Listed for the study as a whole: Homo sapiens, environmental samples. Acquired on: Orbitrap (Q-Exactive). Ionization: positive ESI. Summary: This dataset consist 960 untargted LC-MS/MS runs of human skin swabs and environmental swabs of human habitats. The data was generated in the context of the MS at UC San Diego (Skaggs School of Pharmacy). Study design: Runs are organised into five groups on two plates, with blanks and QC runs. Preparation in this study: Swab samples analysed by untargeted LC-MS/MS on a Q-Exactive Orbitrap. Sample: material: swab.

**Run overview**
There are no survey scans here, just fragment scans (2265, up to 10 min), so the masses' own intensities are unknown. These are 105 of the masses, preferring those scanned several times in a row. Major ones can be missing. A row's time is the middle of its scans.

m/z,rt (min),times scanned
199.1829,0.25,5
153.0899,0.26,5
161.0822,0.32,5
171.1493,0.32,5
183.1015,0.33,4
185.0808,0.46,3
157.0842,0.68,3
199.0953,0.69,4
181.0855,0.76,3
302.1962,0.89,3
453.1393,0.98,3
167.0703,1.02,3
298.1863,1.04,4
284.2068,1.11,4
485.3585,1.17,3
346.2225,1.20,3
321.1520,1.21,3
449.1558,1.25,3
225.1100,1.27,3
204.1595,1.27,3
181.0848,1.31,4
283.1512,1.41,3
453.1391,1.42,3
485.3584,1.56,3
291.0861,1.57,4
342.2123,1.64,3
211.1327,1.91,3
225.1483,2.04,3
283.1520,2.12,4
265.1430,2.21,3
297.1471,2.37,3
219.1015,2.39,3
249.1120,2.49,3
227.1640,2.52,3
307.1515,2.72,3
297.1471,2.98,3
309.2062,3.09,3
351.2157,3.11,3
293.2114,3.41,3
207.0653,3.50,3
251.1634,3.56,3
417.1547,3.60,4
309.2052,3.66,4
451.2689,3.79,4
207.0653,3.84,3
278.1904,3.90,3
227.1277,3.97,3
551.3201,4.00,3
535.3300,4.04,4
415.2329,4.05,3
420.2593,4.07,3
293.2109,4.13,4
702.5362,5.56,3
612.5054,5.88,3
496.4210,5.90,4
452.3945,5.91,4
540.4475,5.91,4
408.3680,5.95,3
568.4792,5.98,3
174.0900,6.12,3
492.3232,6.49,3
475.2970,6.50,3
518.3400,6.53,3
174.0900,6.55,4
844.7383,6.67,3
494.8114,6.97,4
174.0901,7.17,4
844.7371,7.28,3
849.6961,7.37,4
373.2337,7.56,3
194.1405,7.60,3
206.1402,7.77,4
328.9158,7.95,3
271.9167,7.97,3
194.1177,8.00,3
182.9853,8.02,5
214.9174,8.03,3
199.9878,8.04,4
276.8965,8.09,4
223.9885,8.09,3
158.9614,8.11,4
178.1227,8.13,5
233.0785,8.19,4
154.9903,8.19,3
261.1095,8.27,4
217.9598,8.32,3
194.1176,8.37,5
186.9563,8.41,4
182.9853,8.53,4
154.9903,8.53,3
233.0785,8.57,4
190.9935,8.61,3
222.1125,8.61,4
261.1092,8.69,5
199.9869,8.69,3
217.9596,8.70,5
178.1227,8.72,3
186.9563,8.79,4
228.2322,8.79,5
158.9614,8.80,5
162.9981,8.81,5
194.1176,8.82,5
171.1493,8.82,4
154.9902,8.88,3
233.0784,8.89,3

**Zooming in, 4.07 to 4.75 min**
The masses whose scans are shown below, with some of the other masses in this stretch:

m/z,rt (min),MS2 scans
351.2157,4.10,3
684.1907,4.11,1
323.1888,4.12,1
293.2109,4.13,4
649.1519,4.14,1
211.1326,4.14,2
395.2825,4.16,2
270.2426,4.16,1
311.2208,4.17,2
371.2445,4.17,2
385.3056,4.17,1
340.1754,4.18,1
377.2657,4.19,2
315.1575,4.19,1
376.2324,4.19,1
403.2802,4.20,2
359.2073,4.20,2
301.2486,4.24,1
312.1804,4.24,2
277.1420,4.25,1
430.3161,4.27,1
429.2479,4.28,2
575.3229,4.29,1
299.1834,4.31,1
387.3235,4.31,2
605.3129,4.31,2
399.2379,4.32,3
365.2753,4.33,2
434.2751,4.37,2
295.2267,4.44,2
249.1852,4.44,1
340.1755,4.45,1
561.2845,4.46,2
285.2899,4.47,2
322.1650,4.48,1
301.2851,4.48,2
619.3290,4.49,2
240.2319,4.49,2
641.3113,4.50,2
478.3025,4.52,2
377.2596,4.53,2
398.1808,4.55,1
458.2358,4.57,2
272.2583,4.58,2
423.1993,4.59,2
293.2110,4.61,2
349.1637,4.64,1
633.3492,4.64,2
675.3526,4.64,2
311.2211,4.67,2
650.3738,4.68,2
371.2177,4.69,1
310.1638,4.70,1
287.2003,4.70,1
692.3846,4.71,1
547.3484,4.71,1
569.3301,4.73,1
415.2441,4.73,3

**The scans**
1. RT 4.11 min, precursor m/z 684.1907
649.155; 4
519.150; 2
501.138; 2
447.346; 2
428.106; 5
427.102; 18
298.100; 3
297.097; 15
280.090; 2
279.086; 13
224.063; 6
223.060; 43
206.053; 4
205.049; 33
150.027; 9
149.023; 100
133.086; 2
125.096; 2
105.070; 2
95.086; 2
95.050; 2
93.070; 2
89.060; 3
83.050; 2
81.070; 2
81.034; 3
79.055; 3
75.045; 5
C33H34NO15+; most likely C33H30O15 as [M+NH4]+. No structure assigned. Class: Carboxylic acids and derivatives.
Assigned peaks: 75.045 C3H7O2+; 149.023 C8H5O3+; 205.049 C11H9O4+; 223.060 C11H11O5+; 279.086 C14H15O6+; 297.097 C14H17O7+; 427.102 C22H19O9+
Chance of each structure for C33H30O15 [M+NH4]+: O=C(O)c1ccccc1C(=O)OCC(O)COC(=O)c1ccccc1C(=O)OCC(O)COC(=O)c1ccccc1C(=O)OCC1CO1 (in silico) (0.15); something else (0.85)

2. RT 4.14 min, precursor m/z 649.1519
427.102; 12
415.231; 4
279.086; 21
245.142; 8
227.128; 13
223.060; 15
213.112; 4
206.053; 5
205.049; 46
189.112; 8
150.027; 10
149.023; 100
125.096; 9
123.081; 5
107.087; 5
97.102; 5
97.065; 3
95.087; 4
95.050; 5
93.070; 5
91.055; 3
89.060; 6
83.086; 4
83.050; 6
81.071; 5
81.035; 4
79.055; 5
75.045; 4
Comes out with scan 1, and the two masses fit one molecule, C33H30O15, as [M+NH4]+ there and [M+H-H2O]+ here. Without that clue: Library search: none. Ranked ion formulas (unconfirmed): C28H29N2O16+ 0.36. By mass alone: 125.096 C8H13O+, 95.050 C6H7O+, 89.060 C4H9O2+, 83.050 C5H7O+, 79.055 C6H7+.

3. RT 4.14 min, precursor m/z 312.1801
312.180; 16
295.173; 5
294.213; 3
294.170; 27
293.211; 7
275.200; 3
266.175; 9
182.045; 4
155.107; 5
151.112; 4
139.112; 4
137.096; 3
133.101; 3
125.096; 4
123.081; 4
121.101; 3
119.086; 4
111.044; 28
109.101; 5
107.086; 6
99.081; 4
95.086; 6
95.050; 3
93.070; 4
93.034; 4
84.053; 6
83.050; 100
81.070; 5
The ion is C16H26NO5+.
Assigned peaks: 81.070 C6H9+; 83.050 C5H7O+; 93.034 C6H5O+; 93.070 C7H9+; 95.086 C7H11+; 107.086 C8H11+; 109.101 C8H13+; 111.044 C6H7O2+; 125.096 C8H13O+; 155.107 C9H15O2+; 182.045 C8H8NO4+; 266.175 C15H24NO3+ loss of CH2O2; 294.170 C16H24NO4+ loss of H2O; 312.180 C16H26NO5+ precursor

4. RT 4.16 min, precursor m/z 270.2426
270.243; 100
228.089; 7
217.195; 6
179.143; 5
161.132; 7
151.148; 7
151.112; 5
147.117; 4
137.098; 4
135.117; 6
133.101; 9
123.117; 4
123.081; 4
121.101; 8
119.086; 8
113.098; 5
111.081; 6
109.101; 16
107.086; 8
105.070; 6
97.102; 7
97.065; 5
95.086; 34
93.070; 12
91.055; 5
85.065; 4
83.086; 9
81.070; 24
Ion formula probably C16H32NO2+.
Assigned peaks: 81.070 C6H9+; 83.086 C6H11+; 85.065 C5H9O+; 91.055 C7H7+; 93.070 C7H9+; 95.086 C7H11+; 97.065 C6H9O+; 97.102 C7H13+; 105.070 C8H9+; 107.086 C8H11+; 109.101 C8H13+; 111.081 C7H11O+; 119.086 C9H11+; 121.101 C9H13+; 123.081 C8H11O+; 123.117 C9H15+; 133.101 C10H13+; 135.117 C10H15+; 147.117 C11H15+; 151.148 C11H19+; 217.195 C16H25+ loss of 2 H2O + NH3; 270.243 C16H32NO2+ precursor

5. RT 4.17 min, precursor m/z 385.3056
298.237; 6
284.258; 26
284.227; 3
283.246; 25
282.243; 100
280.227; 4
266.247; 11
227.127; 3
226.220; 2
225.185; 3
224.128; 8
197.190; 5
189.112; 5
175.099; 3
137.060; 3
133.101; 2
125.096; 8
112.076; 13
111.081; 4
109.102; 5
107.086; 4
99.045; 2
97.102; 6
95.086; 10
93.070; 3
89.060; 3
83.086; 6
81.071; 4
The ion is C21H41N2O4+.
Assigned peaks: 83.086 C6H11+; 95.086 C7H11+; 97.102 C7H13+; 109.102 C8H13+; 112.076 C6H10NO+; 125.096 C8H13O+; 189.112 C9H17O4+; 197.190 C13H25O+; 266.247 C17H32NO+; 282.243 C17H32NO2+; 284.258 C17H34NO2+; 298.237 C17H32NO3+ loss of C4H9NO

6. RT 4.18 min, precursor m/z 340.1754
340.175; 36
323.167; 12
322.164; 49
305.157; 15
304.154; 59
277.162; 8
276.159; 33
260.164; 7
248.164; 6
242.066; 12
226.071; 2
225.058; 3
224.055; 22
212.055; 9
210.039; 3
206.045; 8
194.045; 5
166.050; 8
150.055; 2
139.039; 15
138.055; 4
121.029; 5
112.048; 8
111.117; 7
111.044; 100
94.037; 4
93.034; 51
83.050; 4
The ion is C17H26NO6+.
Assigned peaks: 83.050 C5H7O+; 93.034 C6H5O+; 111.044 C6H7O2+; 111.117 C8H15+; 121.029 C7H5O2+; 139.039 C7H7O3+; 166.050 C8H8NO3+; 194.045 C9H8NO4+; 212.055 C9H10NO5+; 224.055 C10H10NO5+; 242.066 C10H12NO6+ loss of C7H14; 248.164 C15H22NO2+ loss of C2H4O4; 260.164 C16H22NO2+ loss of CH4O4; 276.159 C16H22NO3+ loss of CH2O2 + H2O; 304.154 C17H22NO4+ loss of 2 H2O; 322.164 C17H24NO5+ loss of H2O; 340.175 C17H26NO6+ precursor

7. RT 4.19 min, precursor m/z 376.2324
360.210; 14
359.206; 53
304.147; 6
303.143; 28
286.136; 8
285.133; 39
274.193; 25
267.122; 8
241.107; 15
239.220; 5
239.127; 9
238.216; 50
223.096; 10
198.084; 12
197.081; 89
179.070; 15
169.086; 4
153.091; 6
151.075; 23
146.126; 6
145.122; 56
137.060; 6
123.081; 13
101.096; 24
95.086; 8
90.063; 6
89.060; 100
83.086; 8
The ion is C18H34NO7+.
Assigned peaks: 83.086 C6H11+; 89.060 C4H9O2+; 95.086 C7H11+; 101.096 C6H13O+; 123.081 C8H11O+; 137.060 C8H9O2+; 145.122 C8H17O2+; 151.075 C9H11O2+; 153.091 C9H13O2+; 169.086 C9H13O3+; 179.070 C10H11O3+; 197.081 C10H13O4+; 238.216 C15H28NO+; 303.143 C14H23O7+ loss of C4H11N; 359.206 C18H31O7+ loss of NH3

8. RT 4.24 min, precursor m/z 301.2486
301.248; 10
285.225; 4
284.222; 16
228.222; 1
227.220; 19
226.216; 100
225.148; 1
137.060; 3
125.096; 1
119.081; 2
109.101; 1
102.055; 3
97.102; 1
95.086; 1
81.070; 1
C16H33N2O3+; most likely C16H32N2O3 as [M+H]+. No structure assigned. Class: Carboxylic acids and derivatives.
Assigned peaks: 226.216 C14H28NO+ loss of C2H5NO2; 284.222 C16H30NO3+ loss of NH3; 301.248 C16H33N2O3+ precursor
Chance of each structure for C16H32N2O3 [M+H]+: 2-[2-(dodecanoylamino)ethylamino]acetic acid, CCCCCCCCCCCC(=O)NCCNCC(=O)O (0.15); something else (0.85)

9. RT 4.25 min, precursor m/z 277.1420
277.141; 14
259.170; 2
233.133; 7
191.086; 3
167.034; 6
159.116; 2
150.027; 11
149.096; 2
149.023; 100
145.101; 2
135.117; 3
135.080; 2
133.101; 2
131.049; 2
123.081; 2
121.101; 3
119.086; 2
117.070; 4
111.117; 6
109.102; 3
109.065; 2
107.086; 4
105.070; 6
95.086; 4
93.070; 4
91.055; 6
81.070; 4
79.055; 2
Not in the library, but it fragments like Dibutyl phthalate (CCCCOC(=O)c1ccccc1C(=O)OCCCC) offset by -2.0157 = -H2. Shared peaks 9, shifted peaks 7. Likely C16H20O4, observed as [M+H]+. The scaffold is a hypothesis.
Assigned peaks: 79.055 C6H7+; 81.070 C6H9+; 91.055 C7H7+; 93.070 C7H9+; 95.086 C7H11+; 107.086 C8H11+; 109.102 C8H13+; 117.070 C9H9+; 119.086 C9H11+; 121.101 C9H13+; 123.081 C8H11O+; 133.101 C10H13+; 135.080 C9H11O+; 135.117 C10H15+; 149.023 C8H5O3+; 149.096 C10H13O+; 159.116 C12H15+; 167.034 C8H7O4+; 277.141 C16H21O4+ precursor

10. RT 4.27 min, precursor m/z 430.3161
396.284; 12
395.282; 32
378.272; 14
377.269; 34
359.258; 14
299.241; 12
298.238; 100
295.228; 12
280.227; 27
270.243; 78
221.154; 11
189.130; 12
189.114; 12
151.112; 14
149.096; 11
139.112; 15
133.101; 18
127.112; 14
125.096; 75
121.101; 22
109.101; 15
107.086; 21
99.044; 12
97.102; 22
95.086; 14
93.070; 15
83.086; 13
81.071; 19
The ion is C23H44NO6+.
Assigned peaks: 81.071 C6H9+; 83.086 C6H11+; 93.070 C7H9+; 95.086 C7H11+; 97.102 C7H13+; 99.044 C5H7O2+; 107.086 C8H11+; 109.101 C8H13+; 121.101 C9H13+; 125.096 C8H13O+; 127.112 C8H15O+; 133.101 C10H13+; 139.112 C9H15O+; 149.096 C10H13O+; 151.112 C10H15O+; 189.114 C12H15NO+•; 221.154 C14H21O2+; 270.243 C16H32NO2+; 280.227 C17H30NO2+; 295.228 C18H31O3+; 298.238 C17H32NO3+; 359.258 C23H35O3+; 377.269 C23H37O4+ loss of 2 H2O + NH3

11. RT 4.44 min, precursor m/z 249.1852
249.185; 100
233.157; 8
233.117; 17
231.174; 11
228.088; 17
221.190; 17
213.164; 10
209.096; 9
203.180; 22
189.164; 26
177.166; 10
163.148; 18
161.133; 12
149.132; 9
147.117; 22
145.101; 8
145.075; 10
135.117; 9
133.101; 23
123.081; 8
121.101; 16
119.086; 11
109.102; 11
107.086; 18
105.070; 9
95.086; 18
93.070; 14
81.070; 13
The ion is C16H25O2+.
Assigned peaks: 81.070 C6H9+; 93.070 C7H9+; 95.086 C7H11+; 105.070 C8H9+; 107.086 C8H11+; 109.102 C8H13+; 119.086 C9H11+; 121.101 C9H13+; 123.081 C8H11O+; 133.101 C10H13+; 135.117 C10H15+; 145.101 C11H13+; 147.117 C11H15+; 149.132 C11H17+; 161.133 C12H17+ loss of C4H8O2; 163.148 C12H19+ loss of C4H6O2; 189.164 C14H21+ loss of C2H4O2; 203.180 C15H23+ loss of CH2O2; 213.164 C16H21+ loss of 2 H2O; 221.190 C15H25O+ loss of CO; 231.174 C16H23O+ loss of H2O; 249.185 C16H25O2+ precursor

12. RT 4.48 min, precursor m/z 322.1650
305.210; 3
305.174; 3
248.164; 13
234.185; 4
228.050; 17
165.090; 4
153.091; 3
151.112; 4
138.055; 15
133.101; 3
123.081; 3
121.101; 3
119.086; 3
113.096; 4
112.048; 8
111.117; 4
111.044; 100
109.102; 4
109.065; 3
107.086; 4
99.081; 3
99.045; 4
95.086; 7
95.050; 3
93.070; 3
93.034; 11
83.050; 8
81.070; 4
The ion is C17H24NO5+. Another ion of the same compound would help confirm this.
Assigned peaks: 81.070 C6H9+; 83.050 C5H7O+; 93.034 C6H5O+; 95.086 C7H11+; 111.044 C6H7O2+; 111.117 C8H15+; 113.096 C7H13O+; 138.055 C7H8NO2+; 248.164 C15H22NO2+ loss of C2H2O3

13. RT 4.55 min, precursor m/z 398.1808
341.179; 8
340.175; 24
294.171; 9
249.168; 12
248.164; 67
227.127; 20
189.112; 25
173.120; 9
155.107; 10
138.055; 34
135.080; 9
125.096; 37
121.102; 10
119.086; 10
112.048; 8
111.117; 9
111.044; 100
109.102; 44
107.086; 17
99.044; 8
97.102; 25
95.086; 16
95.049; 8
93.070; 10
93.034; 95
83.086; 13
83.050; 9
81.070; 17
Ion formula probably C19H28NO8+.
Assigned peaks: 81.070 C6H9+; 83.050 C5H7O+; 83.086 C6H11+; 93.034 C6H5O+; 93.070 C7H9+; 95.049 C6H7O+; 95.086 C7H11+; 97.102 C7H13+; 99.044 C5H7O2+; 107.086 C8H11+; 109.102 C8H13+; 111.044 C6H7O2+; 111.117 C8H15+; 119.086 C9H11+; 121.102 C9H13+; 125.096 C8H13O+; 135.080 C9H11O+; 138.055 C7H8NO2+; 155.107 C9H15O2+; 189.112 C9H17O4+; 227.127 C12H19O4+; 248.164 C15H22NO2+; 294.171 C16H24NO4+; 340.175 C17H26NO6+ loss of C2H2O2

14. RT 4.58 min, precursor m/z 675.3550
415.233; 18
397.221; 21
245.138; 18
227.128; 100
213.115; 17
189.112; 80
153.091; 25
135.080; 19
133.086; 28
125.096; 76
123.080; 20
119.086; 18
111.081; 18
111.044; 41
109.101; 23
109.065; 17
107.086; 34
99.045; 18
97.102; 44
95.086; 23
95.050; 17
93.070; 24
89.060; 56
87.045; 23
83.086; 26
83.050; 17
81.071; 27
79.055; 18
Ion formula probably C33H55O14+. This scan alone may not settle the call.
Assigned peaks: 79.055 C6H7+; 81.071 C6H9+; 83.050 C5H7O+; 83.086 C6H11+; 87.045 C4H7O2+; 89.060 C4H9O2+; 93.070 C7H9+; 95.050 C6H7O+; 95.086 C7H11+; 97.102 C7H13+; 99.045 C5H7O2+; 107.086 C8H11+; 109.065 C7H9O+; 109.101 C8H13+; 111.044 C6H7O2+; 111.081 C7H11O+; 119.086 C9H11+; 123.080 C8H11O+; 125.096 C8H13O+; 133.086 C6H13O3+; 135.080 C9H11O+; 153.091 C9H13O2+; 189.112 C9H17O4+; 227.128 C12H19O4+; 245.138 C12H21O5+; 397.221 C21H33O7+; 415.233 C21H35O8+

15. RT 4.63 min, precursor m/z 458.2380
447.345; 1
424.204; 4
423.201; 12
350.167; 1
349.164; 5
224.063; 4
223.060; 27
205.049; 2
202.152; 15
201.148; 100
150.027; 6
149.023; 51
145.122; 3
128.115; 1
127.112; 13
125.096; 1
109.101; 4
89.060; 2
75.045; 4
Ion formula probably C22H36NO9+.
Assigned peaks: 109.101 C8H13+; 127.112 C8H15O+; 149.023 C8H5O3+; 201.148 C11H21O3+; 223.060 C11H11O5+; 349.164 C19H25O6+; 423.201 C22H31O8+ loss of H2O + NH3

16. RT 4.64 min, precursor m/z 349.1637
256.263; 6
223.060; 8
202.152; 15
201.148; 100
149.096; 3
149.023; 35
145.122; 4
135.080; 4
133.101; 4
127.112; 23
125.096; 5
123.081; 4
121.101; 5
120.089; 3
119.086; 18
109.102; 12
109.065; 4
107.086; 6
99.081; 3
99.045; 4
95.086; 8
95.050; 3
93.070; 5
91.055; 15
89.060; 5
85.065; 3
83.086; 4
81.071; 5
Ion formula probably C19H25O6+. This spectrum alone may not be enough to confirm it.
Assigned peaks: 81.071 C6H9+; 89.060 C4H9O2+; 91.055 C7H7+; 93.070 C7H9+; 95.086 C7H11+; 107.086 C8H11+; 109.065 C7H9O+; 109.102 C8H13+; 119.086 C9H11+; 121.101 C9H13+; 123.081 C8H11O+; 125.096 C8H13O+; 127.112 C8H15O+; 149.023 C8H5O3+; 201.148 C11H21O3+; 223.060 C11H11O5+

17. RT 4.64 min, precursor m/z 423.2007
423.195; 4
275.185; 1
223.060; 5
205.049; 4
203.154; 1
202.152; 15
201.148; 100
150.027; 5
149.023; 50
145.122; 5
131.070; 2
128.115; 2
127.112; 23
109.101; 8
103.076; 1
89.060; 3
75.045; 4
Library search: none. Ranked ion formulas (unconfirmed): C22H31O8+ 0.81. Top candidate: [M+H]+ of C22H30O8. Under C22H31O8+: assigned ions: 223.060 C11H11O5+, 205.049 C11H9O4+, 201.148 C11H21O3+, 149.023 C8H5O3+, 145.122 C8H17O2+, 127.112 C8H15O+, 109.101 C8H13+.

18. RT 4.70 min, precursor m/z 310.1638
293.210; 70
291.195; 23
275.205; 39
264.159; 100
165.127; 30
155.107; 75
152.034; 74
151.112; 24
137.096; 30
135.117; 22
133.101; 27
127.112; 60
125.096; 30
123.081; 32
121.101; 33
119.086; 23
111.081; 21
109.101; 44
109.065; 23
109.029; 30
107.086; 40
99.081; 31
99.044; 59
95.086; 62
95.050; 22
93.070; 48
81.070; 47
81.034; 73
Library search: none. Ranked ion formulas (unconfirmed): C16H24NO5+ 0.67. Top candidate: [M+H]+ of C16H23NO5. Under C16H24NO5+: assigned product ions: 264.159 C15H22NO3+, 165.127 C11H17O+, 155.107 C9H15O2+, 152.034 C7H6NO3+, 151.112 C10H15O+, 137.096 C9H13O+, 135.117 C10H15+, 133.101 C10H13+, 127.112 C8H15O+, 125.096 C8H13O+, 123.081 C8H11O+, 121.101 C9H13+, 119.086 C9H11+, 111.081 C7H11O+, 109.101 C8H13+, 109.065 C7H9O+, 109.029 C6H5O2+, 107.086 C8H11+, 99.081 C6H11O+, 99.044 C5H7O2+, 95.086 C7H11+, 95.050 C6H7O+, 93.070 C7H9+, 81.070 C6H9+, 81.034 C5H5O+. Precursor loses CH2O2 to 264.159, C8H13NO5 to 107.086.

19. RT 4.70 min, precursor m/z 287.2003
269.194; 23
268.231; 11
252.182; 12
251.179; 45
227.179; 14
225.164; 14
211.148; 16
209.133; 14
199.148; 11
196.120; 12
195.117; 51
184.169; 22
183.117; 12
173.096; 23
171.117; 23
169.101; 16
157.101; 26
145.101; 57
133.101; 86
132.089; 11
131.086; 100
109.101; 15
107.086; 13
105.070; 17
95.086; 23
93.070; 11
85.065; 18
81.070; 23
C19H27O2+; most likely C19H26O2 as [M+H]+. No structure assigned.
Assigned peaks: 81.070 C6H9+; 85.065 C5H9O+; 93.070 C7H9+; 95.086 C7H11+; 105.070 C8H9+; 107.086 C8H11+; 109.101 C8H13+; 131.086 C10H11+; 133.101 C10H13+; 145.101 C11H13+; 157.101 C12H13+; 169.101 C13H13+; 171.117 C13H15+; 173.096 C12H13O+; 183.117 C14H15+; 199.148 C15H19+ loss of C4H8O2; 209.133 C16H17+; 211.148 C16H19+ loss of C3H8O2; 225.164 C17H21+ loss of C2H6O2; 227.179 C17H23+ loss of C2H4O2; 251.179 C19H23+ loss of 2 H2O

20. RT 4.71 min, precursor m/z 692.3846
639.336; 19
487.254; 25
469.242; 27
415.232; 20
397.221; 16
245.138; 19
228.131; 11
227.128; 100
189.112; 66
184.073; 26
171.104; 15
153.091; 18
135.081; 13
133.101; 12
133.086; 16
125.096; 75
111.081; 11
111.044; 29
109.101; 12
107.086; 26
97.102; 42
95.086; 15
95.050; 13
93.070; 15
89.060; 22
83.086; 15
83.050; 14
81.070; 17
C33H58NO14+; most likely C33H54O14 as [M+NH4]+. No structure assigned. This scan alone may not settle the call.
Assigned peaks: 81.070 C6H9+; 83.050 C5H7O+; 83.086 C6H11+; 89.060 C4H9O2+; 93.070 C7H9+; 95.050 C6H7O+; 95.086 C7H11+; 97.102 C7H13+; 107.086 C8H11+; 109.101 C8H13+; 111.044 C6H7O2+; 111.081 C7H11O+; 125.096 C8H13O+; 133.086 C6H13O3+; 133.101 C10H13+; 135.081 C9H11O+; 153.091 C9H13O2+; 171.104 C12H13N+•; 189.112 C9H17O4+; 227.128 C12H19O4+; 245.138 C12H21O5+; 397.221 C21H33O7+; 415.232 C21H35O8+; 469.242 C24H37O9+; 487.254 C24H39O10+; 639.336 C33H51O12+ loss of 2 H2O + NH3

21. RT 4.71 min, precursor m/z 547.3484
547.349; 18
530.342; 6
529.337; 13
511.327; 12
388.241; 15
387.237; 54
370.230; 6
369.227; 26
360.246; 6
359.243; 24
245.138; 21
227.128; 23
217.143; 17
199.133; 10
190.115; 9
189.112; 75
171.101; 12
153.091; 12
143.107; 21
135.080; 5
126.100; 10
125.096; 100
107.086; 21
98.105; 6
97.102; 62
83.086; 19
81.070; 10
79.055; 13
C28H51O10+; most likely C28H50O10 as [M+H]+. No structure assigned.
Assigned peaks: 79.055 C6H7+; 81.070 C6H9+; 83.086 C6H11+; 97.102 C7H13+; 107.086 C8H11+; 125.096 C8H13O+; 135.080 C9H11O+; 143.107 C8H15O2+; 153.091 C9H13O2+; 171.101 C9H15O3+; 189.112 C9H17O4+; 199.133 C11H19O3+; 217.143 C11H21O4+; 227.128 C12H19O4+; 245.138 C12H21O5+; 359.243 C19H35O6+; 369.227 C20H33O6+; 387.237 C20H35O7+; 511.327 C28H47O8+ loss of 2 H2O; 529.337 C28H49O9+ loss of H2O; 547.349 C28H51O10+ precursor

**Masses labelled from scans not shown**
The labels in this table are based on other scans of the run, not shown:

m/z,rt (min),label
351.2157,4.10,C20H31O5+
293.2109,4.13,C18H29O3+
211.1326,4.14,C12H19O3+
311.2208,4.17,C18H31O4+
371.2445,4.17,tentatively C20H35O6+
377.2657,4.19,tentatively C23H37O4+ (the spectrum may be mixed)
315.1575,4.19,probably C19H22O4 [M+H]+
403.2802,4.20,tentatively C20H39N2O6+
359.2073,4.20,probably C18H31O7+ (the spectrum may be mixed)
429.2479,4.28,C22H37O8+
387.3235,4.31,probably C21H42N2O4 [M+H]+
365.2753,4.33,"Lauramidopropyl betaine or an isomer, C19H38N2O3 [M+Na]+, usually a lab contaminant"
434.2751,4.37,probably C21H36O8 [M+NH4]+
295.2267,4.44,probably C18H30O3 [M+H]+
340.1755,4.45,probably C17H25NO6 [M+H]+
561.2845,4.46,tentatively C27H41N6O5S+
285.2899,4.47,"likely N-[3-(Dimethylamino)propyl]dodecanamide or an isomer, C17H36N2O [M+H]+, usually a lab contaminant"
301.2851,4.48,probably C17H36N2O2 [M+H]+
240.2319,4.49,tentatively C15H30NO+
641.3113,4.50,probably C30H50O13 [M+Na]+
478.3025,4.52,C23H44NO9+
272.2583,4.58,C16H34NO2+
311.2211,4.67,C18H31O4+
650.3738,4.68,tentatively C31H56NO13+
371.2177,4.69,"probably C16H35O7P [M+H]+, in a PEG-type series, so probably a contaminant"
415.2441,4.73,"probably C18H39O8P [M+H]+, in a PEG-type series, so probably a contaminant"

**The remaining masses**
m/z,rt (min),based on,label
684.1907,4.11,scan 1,probably C33H30O15 [M+NH4]+
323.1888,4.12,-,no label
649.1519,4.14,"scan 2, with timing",probably [M+H-H2O]+ of the molecule that gives 684.1907 (C33H30O15)
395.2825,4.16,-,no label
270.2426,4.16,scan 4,tentatively C16H32NO2+
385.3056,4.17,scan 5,C21H41N2O4+
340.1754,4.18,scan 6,C17H26NO6+
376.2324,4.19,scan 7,C18H34NO7+
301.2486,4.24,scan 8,probably C16H32N2O3 [M+H]+
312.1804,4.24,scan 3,C16H26NO5+
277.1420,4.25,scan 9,probably C16H20O4 [M+H]+
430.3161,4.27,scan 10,C23H44NO6+
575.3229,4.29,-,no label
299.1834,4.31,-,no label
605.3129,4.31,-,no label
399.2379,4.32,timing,probably [M+H-H2O]+ of the molecule that gives 434.2751 (C21H36O8)
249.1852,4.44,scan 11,C16H25O2+
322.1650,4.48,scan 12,probably C17H24NO5+
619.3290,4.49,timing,probably [M+H]+ of the molecule that gives 641.3113 (C30H50O13)
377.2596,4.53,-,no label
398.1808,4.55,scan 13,tentatively C19H28NO8+
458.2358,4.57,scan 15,tentatively C22H36NO9+
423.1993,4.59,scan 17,no label
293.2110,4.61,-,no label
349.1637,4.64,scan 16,tentatively C19H25O6+
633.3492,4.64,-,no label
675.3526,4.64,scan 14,tentatively C33H55O14+
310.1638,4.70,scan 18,no label
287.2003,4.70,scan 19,probably C19H26O2 [M+H]+
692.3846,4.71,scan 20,probably C33H54O14 [M+NH4]+
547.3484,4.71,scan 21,probably C28H50O10 [M+H]+
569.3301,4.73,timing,probably [M+Na]+ of the molecule that gives 547.3484 (C28H50O10)

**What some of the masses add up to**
- At 4.11 min, 2 masses probably come from one molecule, C33H30O15: 684.1907 [M+NH4]+ and 649.1519 [M+H-H2O]+.
- At 4.37 min, 2 masses probably come from one molecule, C21H36O8: 434.2751 [M+NH4]+ and 399.2379 [M+H-H2O]+.
- At 4.50 min, 2 masses probably come from one molecule, C30H50O13: 641.3113 [M+Na]+ and 619.3290 [M+H]+.
- At 4.71 min, 2 masses probably come from one molecule, C28H50O10: 547.3484 [M+H]+ and 569.3301 [M+Na]+.